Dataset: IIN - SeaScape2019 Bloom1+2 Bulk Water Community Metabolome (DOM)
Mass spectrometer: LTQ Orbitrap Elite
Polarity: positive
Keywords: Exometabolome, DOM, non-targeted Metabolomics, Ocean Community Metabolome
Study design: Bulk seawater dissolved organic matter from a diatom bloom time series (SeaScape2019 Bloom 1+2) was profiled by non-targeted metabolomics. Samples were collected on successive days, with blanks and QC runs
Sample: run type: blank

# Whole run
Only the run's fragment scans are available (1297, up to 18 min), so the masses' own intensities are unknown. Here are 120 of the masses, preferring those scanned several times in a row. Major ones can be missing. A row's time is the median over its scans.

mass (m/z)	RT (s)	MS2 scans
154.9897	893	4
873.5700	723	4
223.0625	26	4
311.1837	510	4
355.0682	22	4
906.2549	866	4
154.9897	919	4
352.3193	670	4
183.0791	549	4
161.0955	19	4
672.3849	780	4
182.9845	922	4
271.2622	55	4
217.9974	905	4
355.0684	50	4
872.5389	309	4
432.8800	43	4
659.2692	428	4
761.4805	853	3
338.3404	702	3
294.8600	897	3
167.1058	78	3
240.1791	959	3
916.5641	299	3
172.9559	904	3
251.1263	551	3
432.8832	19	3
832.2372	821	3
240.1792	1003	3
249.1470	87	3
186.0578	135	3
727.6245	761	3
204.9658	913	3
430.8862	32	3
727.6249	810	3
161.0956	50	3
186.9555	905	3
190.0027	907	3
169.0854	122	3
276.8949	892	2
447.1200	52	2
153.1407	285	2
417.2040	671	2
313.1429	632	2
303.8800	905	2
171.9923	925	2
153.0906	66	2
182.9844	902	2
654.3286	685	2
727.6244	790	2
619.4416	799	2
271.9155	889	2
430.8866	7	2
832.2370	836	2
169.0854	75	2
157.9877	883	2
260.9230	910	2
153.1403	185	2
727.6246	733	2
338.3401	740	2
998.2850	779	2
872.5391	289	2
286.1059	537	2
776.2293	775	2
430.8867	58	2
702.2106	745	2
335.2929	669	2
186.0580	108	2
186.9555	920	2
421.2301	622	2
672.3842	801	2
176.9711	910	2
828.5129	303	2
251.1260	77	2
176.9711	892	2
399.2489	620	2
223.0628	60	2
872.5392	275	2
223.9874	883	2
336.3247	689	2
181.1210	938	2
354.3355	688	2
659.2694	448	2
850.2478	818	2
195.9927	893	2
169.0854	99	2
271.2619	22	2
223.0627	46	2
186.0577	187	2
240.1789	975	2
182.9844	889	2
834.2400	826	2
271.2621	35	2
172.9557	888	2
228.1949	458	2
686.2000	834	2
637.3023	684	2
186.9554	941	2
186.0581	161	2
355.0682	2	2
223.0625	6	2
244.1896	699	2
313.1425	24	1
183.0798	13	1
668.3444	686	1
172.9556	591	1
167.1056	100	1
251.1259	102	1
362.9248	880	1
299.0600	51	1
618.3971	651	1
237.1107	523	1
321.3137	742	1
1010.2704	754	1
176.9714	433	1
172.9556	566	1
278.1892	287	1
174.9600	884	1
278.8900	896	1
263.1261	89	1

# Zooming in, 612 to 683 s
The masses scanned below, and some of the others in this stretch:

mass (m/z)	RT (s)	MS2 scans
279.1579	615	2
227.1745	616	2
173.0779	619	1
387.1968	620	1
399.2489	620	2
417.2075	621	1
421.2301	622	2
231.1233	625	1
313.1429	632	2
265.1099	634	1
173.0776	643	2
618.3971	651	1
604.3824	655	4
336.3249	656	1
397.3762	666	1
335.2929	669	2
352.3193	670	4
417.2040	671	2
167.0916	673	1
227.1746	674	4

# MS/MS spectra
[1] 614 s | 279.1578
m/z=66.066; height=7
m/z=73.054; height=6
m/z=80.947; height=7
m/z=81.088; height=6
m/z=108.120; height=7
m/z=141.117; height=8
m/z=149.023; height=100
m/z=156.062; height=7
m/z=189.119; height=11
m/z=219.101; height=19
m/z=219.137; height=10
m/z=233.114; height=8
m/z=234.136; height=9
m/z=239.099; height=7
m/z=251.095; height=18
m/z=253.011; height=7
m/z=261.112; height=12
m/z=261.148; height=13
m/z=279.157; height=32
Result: Ion C16H23O4+, likely [M+H]+ of C16H22O4; structure open. Confidence 0.83.
Peak formulas, by exact mass: m/z 149.023 C8H5O3+ | m/z 219.101 C13H15O3+ (C3H8O lost) | m/z 219.137 C14H19O2+ (C2H4O2 lost) | m/z 261.148 C16H21O3+ (H2O lost) | m/z 279.157 precursor

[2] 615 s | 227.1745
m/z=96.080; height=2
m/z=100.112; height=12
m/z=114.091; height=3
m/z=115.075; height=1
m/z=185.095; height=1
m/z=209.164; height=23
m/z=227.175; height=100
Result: Ion formula C12H23N2O2+; adduct and structure open. Confidence 0.99.
Peak formulas, by exact mass: m/z 96.080 C6H10N+ | m/z 100.112 C6H14N+ | m/z 114.091 C6H12NO+ | m/z 209.164 C12H21N2O+ (H2O lost) | m/z 227.175 precursor

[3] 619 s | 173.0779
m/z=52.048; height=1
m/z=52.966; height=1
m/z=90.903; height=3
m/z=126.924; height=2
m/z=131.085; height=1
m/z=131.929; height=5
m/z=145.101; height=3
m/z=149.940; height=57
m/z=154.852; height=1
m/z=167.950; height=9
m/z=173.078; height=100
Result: Best ion formula, uncertain: C6H14NaO4+.

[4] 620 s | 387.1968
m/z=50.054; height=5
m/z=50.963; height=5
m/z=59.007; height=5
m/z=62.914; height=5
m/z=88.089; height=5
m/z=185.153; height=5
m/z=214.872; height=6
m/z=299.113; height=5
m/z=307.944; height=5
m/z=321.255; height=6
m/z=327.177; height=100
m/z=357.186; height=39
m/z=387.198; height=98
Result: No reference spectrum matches. Tentative formulas, best first: C23H31O3S+ 0.20. Neutral losses: CH2O to 357.186, C2H4O2 to 327.177.

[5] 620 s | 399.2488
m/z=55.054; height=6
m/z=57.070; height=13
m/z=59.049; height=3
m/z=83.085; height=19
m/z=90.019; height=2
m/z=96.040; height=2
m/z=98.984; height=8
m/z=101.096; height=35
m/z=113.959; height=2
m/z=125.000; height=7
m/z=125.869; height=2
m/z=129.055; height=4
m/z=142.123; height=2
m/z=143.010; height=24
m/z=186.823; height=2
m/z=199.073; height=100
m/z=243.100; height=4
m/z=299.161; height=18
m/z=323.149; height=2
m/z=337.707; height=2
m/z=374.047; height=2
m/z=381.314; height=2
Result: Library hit: Tri(butoxyethyl)phosphate; C18H39O7P; [M+H]+; CCCCOCCOP(=O)(OCCOCCCC)OCCOCCCC.
Peak formulas, by exact mass: m/z 57.070 C4H9+ | m/z 59.049 C3H7O+ | m/z 83.085 C6H11+ | m/z 98.984 H4O4P+ | m/z 101.096 C6H13O+ | m/z 125.000 C2H6O4P+ | m/z 143.010 C2H8O5P+ | m/z 199.073 C6H16O5P+ | m/z 299.161 C12H28O6P+

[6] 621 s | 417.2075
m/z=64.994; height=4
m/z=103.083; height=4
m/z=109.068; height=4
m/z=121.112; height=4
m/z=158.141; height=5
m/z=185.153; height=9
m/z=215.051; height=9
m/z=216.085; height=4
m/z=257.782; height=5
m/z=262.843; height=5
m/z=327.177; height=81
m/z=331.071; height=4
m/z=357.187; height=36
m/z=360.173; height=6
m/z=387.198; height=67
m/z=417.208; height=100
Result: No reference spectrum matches. No confident formula. Neutral losses: CH2O to 387.198, C2H4O2 to 357.187.

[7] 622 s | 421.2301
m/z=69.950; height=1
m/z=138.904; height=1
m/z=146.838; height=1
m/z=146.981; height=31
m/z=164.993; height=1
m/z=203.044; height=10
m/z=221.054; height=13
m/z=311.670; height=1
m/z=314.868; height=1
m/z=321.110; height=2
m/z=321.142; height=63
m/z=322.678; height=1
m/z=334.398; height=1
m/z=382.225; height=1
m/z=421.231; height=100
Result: Elutes with scan 5, and together they fit one molecule, C18H39O7P, as [M+H]+ there and [M+Na]+ here. The ion is then C18H39NaO7P+.
Peak formulas, by exact mass: m/z 146.981 C2H5NaO4P+ | m/z 203.044 C6H13NaO4P+ | m/z 221.054 C6H15NaO5P+ | m/z 321.142 C12H27NaO6P+ | m/z 421.231 precursor
Chance of each structure for C18H39O7P [M+Na]+: Tri(butoxyethyl)phosphate, CCCCOCCOP(=O)(OCCOCCCC)OCCOCCCC, p=0.17 | none of these, p=0.83

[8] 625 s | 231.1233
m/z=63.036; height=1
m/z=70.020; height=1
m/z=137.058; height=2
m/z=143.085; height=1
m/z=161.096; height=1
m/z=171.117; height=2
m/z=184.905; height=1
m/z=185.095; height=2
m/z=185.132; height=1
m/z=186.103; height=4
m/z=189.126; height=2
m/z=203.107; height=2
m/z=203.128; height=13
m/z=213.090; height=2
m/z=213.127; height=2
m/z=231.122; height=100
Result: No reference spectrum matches. Tentative formulas, best first: C12H15N4O+ 0.54. If right, neutral C12H14N4O, [M+H]+. Assuming C12H15N4O+: assigned ions: 203.128 C11H15N4+, 186.103 C11H12N3+. Neutral losses: CO to 203.128, CH3NO to 186.103.

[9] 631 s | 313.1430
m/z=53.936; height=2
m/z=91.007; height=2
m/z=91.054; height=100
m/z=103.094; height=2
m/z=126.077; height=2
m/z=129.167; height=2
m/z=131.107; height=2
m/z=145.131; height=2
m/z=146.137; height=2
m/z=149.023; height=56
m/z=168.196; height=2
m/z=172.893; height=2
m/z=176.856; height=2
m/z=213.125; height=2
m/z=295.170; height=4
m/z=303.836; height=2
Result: Tentatively Benzyl butyl phthalate, CCCCOC(=O)c1ccccc1C(=O)OCc1ccccc1 or a related isomer (C19H20O4, [M+H]+). Confidence 0.54. Class: Benzene and substituted derivatives.
Peak formulas, by exact mass: m/z 91.054 C7H7+ | m/z 149.023 C8H5O3+

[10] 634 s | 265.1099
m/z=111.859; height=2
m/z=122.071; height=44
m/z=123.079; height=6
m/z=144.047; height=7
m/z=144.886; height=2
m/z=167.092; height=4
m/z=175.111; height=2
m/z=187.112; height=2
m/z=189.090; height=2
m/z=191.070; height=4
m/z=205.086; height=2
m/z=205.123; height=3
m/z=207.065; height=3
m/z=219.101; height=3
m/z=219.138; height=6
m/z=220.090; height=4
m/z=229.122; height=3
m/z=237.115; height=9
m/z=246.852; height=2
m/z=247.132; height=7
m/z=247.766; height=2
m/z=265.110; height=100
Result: Best ion formula, uncertain: C12H17N4OS+. Confidence 0.79.
Peak formulas, by exact mass: m/z 122.071 C6H8N3+ | m/z 123.079 C8H11O+ | m/z 144.047 C6H10NOS+ | m/z 167.092 C7H11N4O+ (C5H6S lost) | m/z 220.090 C11H14N3S+ (CH3NO lost) | m/z 237.115 C11H17N4S+ (CO lost) | m/z 265.110 precursor

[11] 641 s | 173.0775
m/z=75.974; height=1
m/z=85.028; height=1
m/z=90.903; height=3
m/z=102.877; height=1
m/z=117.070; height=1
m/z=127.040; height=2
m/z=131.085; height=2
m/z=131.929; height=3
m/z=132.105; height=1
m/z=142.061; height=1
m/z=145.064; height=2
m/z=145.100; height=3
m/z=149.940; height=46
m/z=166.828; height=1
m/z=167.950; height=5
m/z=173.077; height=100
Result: Best ion formula, uncertain: C6H14NaO4+.

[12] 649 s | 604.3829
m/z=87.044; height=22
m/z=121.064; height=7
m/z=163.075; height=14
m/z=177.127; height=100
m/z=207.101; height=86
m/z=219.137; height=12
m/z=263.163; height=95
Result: [M+NH4]+ of C34H50O8, probably Cc1cc(CCC(=O)OCCOCCOCCOC(=O)CCc2cc(C)c(O)c(C(C)(C)C)c2)cc(C(C)(C)C)c1O. Confidence 0.85.
Peak formulas, by exact mass: m/z 87.044 C4H7O2+ | m/z 121.064 C8H9O+ | m/z 163.075 C10H11O2+ | m/z 177.127 C12H17O+ (piece *Cc1cc(C)c(O)c(C(C)(C)C)c1) | m/z 207.101 C12H15O3+ | m/z 219.137 C14H19O2+ (piece *C(=O)CCc1cc(C)c(O)c(C(C)(C)C)c1) | m/z 263.163 C16H23O3+ (piece *CCOC(=O)CCc1cc(C)c(O)c(C(C)(C)C)c1)
Chance of each structure for C34H50O8 [M+NH4]+: Cc1cc(CCC(=O)OCCOCCOCCOC(=O)CCc2cc(C)c(O)c(C(C)(C)C)c2)cc(C(C)(C)C)c1O, p=0.85 | none of these, p=0.15

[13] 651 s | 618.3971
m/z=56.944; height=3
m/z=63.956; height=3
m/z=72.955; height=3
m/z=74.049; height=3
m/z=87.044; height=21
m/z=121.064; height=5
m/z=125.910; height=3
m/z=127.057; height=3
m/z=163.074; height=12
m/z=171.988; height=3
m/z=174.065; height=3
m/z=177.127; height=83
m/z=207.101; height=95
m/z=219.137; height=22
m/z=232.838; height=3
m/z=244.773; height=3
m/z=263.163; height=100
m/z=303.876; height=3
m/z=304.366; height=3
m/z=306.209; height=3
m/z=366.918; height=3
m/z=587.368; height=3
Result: Tentatively Cc1cc(CCC(=O)OCCOCCCOCCOC(=O)CCc2cc(C)c(O)c(C(C)(C)C)c2)cc(C(C)(C)C)c1O or a related isomer (C35H52O8, [M+NH4]+). Confidence 0.52.
Peak formulas, by exact mass: m/z 87.044 C4H7O2+ | m/z 121.064 C8H9O+ | m/z 163.074 C10H11O2+ | m/z 177.127 C12H17O+ | m/z 207.101 C12H15O3+ | m/z 219.137 C14H19O2+ | m/z 263.163 C16H23O3+
Chance of each structure for C35H52O8 [M+NH4]+: Cc1cc(CCC(=O)OCCOCCCOCCOC(=O)CCc2cc(C)c(O)c(C(C)(C)C)c2)cc(C(C)(C)C)c1O, p=0.23 | CCC(C)(C)c1cc(CCC(=O)OCCOCCOCCOC(=O)CCc2cc(C)c(O)c(C(C)(C)C)c2)cc(C)c1O (in silico), p=0.07 | Cc1cc(CCC(=O)OCCOCC(C)OCCOC(=O)CCc2cc(C)c(O)c(C(C)(C)C)c2)cc(C(C)(C)C)c1O, p=0.04 | none of these, p=0.66

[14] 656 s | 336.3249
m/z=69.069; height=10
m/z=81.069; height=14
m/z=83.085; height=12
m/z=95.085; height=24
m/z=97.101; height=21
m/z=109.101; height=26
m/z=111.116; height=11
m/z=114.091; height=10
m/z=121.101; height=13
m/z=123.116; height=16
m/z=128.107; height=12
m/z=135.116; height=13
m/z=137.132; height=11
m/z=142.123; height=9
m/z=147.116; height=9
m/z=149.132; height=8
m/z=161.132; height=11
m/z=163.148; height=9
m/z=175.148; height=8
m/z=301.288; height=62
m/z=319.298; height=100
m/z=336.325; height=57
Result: A weak lead: FA 22:2 amide, C22H41NO, [M+H]+. Confidence 0.62.
Peak formulas, by exact mass: m/z 69.069 C5H9+ | m/z 81.069 C6H9+ | m/z 83.085 C6H11+ | m/z 95.085 C7H11+ | m/z 97.101 C7H13+ | m/z 109.101 C8H13+ | m/z 111.116 C8H15+ | m/z 114.091 C6H12NO+ | m/z 121.101 C9H13+ | m/z 123.116 C9H15+ | m/z 128.107 C7H14NO+ | m/z 135.116 C10H15+ | m/z 137.132 C10H17+ | m/z 142.123 C8H16NO+ | m/z 147.116 C11H15+ | m/z 149.132 C11H17+ | m/z 161.132 C12H17+ | m/z 163.148 C12H19+ | m/z 175.148 C13H19+ | m/z 301.288 C22H37+ (H2O + NH3 lost) | m/z 319.298 C22H39O+ (NH3 lost) | m/z 336.325 precursor

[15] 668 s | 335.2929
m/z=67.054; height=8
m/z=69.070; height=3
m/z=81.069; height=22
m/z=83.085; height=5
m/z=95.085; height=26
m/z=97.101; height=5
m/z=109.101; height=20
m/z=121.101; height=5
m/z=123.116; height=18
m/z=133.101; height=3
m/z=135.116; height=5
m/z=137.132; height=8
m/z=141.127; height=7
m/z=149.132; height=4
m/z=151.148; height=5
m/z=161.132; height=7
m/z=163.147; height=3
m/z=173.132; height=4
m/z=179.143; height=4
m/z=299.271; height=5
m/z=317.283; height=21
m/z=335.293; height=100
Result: Ion formula C22H39O2+; adduct and structure open. Confidence 1.00.
Peak formulas, by exact mass: m/z 67.054 C5H7+ | m/z 69.070 C5H9+ | m/z 81.069 C6H9+ | m/z 83.085 C6H11+ | m/z 95.085 C7H11+ | m/z 97.101 C7H13+ | m/z 109.101 C8H13+ | m/z 121.101 C9H13+ | m/z 123.116 C9H15+ | m/z 133.101 C10H13+ | m/z 135.116 C10H15+ | m/z 137.132 C10H17+ | m/z 141.127 C9H17O+ | m/z 149.132 C11H17+ | m/z 151.148 C11H19+ | m/z 161.132 C12H17+ | m/z 163.147 C12H19+ | m/z 173.132 C13H17+ | m/z 179.143 C12H19O+ | m/z 299.271 C22H35+ (2 H2O lost) | m/z 317.283 C22H37O+ (H2O lost) | m/z 335.293 precursor

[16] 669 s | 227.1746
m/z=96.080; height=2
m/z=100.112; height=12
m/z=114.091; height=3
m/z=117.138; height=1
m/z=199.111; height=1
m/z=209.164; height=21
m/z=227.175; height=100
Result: Ion formula C12H23N2O2+; adduct and structure open. Confidence 0.99.
Peak formulas, by exact mass: m/z 96.080 C6H10N+ | m/z 100.112 C6H14N+ | m/z 114.091 C6H12NO+ | m/z 209.164 C12H21N2O+ (H2O lost) | m/z 227.175 precursor

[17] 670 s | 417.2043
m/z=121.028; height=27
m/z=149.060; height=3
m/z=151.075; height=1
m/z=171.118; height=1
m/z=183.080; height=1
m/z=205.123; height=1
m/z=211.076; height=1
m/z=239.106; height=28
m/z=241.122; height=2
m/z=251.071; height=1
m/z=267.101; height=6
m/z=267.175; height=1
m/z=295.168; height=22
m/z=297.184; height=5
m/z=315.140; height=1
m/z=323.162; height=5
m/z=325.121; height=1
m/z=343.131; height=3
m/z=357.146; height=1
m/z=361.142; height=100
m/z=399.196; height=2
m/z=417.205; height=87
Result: Ion formula C27H29O4+; adduct and structure open. Confidence 0.95.
Peak formulas, by exact mass: m/z 121.028 C7H5O2+ | m/z 239.106 C16H15O2+ | m/z 267.101 C17H15O3+ | m/z 295.168 C20H23O2+ | m/z 297.184 C20H25O2+ | m/z 323.162 C21H23O3+ (C6H6O lost) | m/z 361.142 C23H21O4+ (C4H8 lost) | m/z 417.205 precursor

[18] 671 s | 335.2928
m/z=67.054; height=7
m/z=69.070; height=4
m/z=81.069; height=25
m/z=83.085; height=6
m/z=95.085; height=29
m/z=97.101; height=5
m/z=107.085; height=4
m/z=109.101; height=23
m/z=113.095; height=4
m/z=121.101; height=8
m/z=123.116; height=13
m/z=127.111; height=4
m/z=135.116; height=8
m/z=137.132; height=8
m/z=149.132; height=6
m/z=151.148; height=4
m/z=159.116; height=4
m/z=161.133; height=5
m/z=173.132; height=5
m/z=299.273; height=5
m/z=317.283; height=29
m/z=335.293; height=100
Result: Ion C22H39O2+, likely [M+H]+ of C22H38O2; structure open. Confidence 0.74.
Peak formulas, by exact mass: m/z 67.054 C5H7+ | m/z 69.070 C5H9+ | m/z 81.069 C6H9+ | m/z 83.085 C6H11+ | m/z 95.085 C7H11+ | m/z 97.101 C7H13+ | m/z 107.085 C8H11+ | m/z 109.101 C8H13+ | m/z 113.095 C7H13O+ | m/z 121.101 C9H13+ | m/z 123.116 C9H15+ | m/z 127.111 C8H15O+ | m/z 135.116 C10H15+ | m/z 137.132 C10H17+ | m/z 149.132 C11H17+ | m/z 151.148 C11H19+ | m/z 159.116 C12H15+ | m/z 161.133 C12H17+ | m/z 173.132 C13H17+ | m/z 299.273 C22H35+ (2 H2O lost) | m/z 317.283 C22H37O+ (H2O lost) | m/z 335.293 precursor

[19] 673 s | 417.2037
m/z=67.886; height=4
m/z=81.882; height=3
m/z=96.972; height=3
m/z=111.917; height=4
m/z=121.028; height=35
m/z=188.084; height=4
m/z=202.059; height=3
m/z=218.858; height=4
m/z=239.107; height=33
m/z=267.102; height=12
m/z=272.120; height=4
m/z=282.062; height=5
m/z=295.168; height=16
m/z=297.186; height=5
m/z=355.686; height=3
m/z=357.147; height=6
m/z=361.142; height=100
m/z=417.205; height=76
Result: Ion formula C27H29O4+; adduct and structure open. Confidence 0.95.
Peak formulas, by exact mass: m/z 121.028 C7H5O2+ | m/z 239.107 C16H15O2+ | m/z 295.168 C20H23O2+ | m/z 357.147 C24H21O3+ (C3H8O lost) | m/z 361.142 C23H21O4+ (C4H8 lost) | m/z 417.205 precursor

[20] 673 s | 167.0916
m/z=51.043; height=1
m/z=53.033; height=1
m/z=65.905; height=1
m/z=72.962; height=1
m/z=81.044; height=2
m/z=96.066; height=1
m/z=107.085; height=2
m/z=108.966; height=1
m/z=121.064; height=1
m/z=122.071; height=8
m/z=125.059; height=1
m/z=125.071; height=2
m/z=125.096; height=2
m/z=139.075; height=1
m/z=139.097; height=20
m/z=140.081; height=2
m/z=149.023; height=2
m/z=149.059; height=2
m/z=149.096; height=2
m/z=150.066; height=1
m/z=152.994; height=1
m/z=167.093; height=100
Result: Tentatively 4-amino-5-formamidomethyl-2-methylpyrimidine, Cc1ncc(CNC=O)c(N)n1 (C7H10N4O, [M+H]+). Confidence 0.62. Class: Diazines.
Peak formulas, by exact mass: m/z 81.044 C4H5N2+ (C3H6N2O lost) | m/z 122.071 C6H8N3+ (CH3NO lost) | m/z 125.071 C6H9N2O+ (CH2N2 lost) | m/z 139.097 C6H11N4+ (CO lost) | m/z 140.081 C6H10N3O+ (HCN lost) | m/z 150.066 C7H8N3O+ (NH3 lost) | m/z 167.093 precursor
Chance of each structure for C7H10N4O [M+H]+: 4-amino-5-formamidomethyl-2-methylpyrimidine, Cc1ncc(CNC=O)c(N)n1, p=0.62 | none of these, p=0.38

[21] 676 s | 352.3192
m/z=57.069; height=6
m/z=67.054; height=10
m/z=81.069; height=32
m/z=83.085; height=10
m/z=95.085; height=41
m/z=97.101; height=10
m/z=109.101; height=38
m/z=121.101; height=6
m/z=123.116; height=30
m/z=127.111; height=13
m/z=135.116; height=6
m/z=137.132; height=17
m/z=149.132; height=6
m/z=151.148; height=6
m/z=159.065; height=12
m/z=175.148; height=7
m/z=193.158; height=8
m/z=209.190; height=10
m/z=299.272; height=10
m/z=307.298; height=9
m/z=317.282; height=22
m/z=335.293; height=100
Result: Appears at about the same time as scan 18, and the two masses fit one molecule, C22H38O2, as [M+H]+ there and [M+NH4]+ here. The ion is then C22H42NO2+.
Peak formulas, by exact mass: m/z 57.069 C4H9+ | m/z 67.054 C5H7+ | m/z 81.069 C6H9+ | m/z 83.085 C6H11+ | m/z 95.085 C7H11+ | m/z 97.101 C7H13+ | m/z 109.101 C8H13+ | m/z 121.101 C9H13+ | m/z 123.116 C9H15+ | m/z 127.111 C8H15O+ | m/z 135.116 C10H15+ | m/z 137.132 C10H17+ | m/z 149.132 C11H17+ | m/z 151.148 C11H19+ | m/z 175.148 C13H19+ | m/z 193.158 C13H21O+ | m/z 209.190 C14H25O+ | m/z 299.272 C22H35+ (2 H2O + NH3 lost) | m/z 307.298 C21H39O+ (CH3NO lost) | m/z 317.282 C22H37O+ (H2O + NH3 lost) | m/z 335.293 C22H39O2+ (NH3 lost)

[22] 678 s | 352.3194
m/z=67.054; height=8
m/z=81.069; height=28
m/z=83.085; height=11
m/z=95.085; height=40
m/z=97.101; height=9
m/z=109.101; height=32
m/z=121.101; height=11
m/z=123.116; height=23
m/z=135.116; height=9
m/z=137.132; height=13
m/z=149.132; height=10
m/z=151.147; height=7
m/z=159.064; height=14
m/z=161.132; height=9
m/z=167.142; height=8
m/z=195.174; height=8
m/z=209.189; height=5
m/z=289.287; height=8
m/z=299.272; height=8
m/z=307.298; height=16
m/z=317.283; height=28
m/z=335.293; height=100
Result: Comes out with scan 18, and together they fit one molecule, C22H38O2, as [M+H]+ there and [M+NH4]+ here. That would make the ion C22H42NO2+.
Peak formulas, by exact mass: m/z 67.054 C5H7+ | m/z 81.069 C6H9+ | m/z 83.085 C6H11+ | m/z 95.085 C7H11+ | m/z 97.101 C7H13+ | m/z 109.101 C8H13+ | m/z 121.101 C9H13+ | m/z 123.116 C9H15+ | m/z 135.116 C10H15+ | m/z 137.132 C10H17+ | m/z 149.132 C11H17+ | m/z 151.147 C11H19+ | m/z 161.132 C12H17+ | m/z 167.142 C11H19O+ | m/z 195.174 C13H23O+ | m/z 209.189 C14H25O+ | m/z 289.287 C21H37+ (CH5NO2 lost) | m/z 299.272 C22H35+ (2 H2O + NH3 lost) | m/z 307.298 C21H39O+ (CH3NO lost) | m/z 317.283 C22H37O+ (H2O + NH3 lost) | m/z 335.293 C22H39O2+ (NH3 lost)

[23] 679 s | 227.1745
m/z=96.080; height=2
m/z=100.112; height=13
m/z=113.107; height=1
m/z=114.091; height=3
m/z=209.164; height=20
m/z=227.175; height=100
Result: Ion formula C12H23N2O2+; adduct and structure open. Confidence 0.99.
Peak formulas, by exact mass: m/z 96.080 C6H10N+ | m/z 100.112 C6H14N+ | m/z 114.091 C6H12NO+ | m/z 209.164 C12H21N2O+ (H2O lost) | m/z 227.175 precursor

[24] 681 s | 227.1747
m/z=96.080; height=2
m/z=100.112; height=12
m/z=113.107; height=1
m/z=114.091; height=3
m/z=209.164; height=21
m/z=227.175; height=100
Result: Ion formula C12H23N2O2+; adduct and structure open. Confidence 0.99.
Peak formulas, by exact mass: m/z 96.080 C6H10N+ | m/z 100.112 C6H14N+ | m/z 114.091 C6H12NO+ | m/z 209.164 C12H21N2O+ (H2O lost) | m/z 227.175 precursor

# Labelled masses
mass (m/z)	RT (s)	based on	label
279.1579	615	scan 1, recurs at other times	probably C16H22O4 [M+H]+ (perhaps background, or a peak's tail)
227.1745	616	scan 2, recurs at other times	C12H23N2O2+ (perhaps background, or a peak's tail)
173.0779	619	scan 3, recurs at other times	tentatively C6H14NaO4+ (perhaps background, or a peak's tail)
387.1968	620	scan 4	no label
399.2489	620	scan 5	putatively Tri(butoxyethyl)phosphate, C18H39O7P [M+H]+, usually a lab contaminant
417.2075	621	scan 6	no label
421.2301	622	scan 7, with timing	probably [M+Na]+ of the molecule that gives 399.2489 (putatively Tri(butoxyethyl)phosphate), usually a lab contaminant
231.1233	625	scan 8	no label
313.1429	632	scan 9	tentatively Benzyl butyl phthalate or an isomer, C19H20O4 [M+H]+, usually a lab contaminant
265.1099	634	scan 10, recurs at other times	tentatively C12H17N4OS+ (perhaps background, or a peak's tail)
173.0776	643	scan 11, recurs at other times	tentatively C6H14NaO4+ (perhaps background, or a peak's tail)
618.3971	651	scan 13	tentatively Cc1cc(CCC(=O)OCCOCCCOCCOC(=O)CCc2cc(C)c(O)c(C(C)(C)C)c2)cc(C(C)(C)C)c1O or an isomer, C35H52O8 [M+NH4]+, usually a lab contaminant
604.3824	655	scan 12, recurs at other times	likely Cc1cc(CCC(=O)OCCOCCOCCOC(=O)CCc2cc(C)c(O)c(C(C)(C)C)c2)cc(C(C)(C)C)c1O, C34H50O8 [M+NH4]+, usually a lab contaminant (perhaps background, or a peak's tail)
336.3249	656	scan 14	tentatively FA 22:2 amide, C22H41NO [M+H]+, usually a lab contaminant
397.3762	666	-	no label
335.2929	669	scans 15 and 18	probably C22H38O2 [M+H]+
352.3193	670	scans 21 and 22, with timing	probably [M+NH4]+ of the molecule that gives 335.2929 (C22H38O2)
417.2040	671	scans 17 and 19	C27H29O4+
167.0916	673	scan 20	tentatively 4-amino-5-formamidomethyl-2-methylpyrimidine, C7H10N4O [M+H]+
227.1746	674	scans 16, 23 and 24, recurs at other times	C12H23N2O2+ (perhaps background, or a peak's tail)

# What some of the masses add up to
- At 620 s, 2 masses probably come from one molecule, putatively Tri(butoxyethyl)phosphate (C18H39O7P), usually a lab contaminant: 399.2489 [M+H]+ and 421.2301 [M+Na]+.
- At 669 s, 2 masses probably come from one molecule, C22H38O2: 335.2929 [M+H]+ and 352.3193 [M+NH4]+.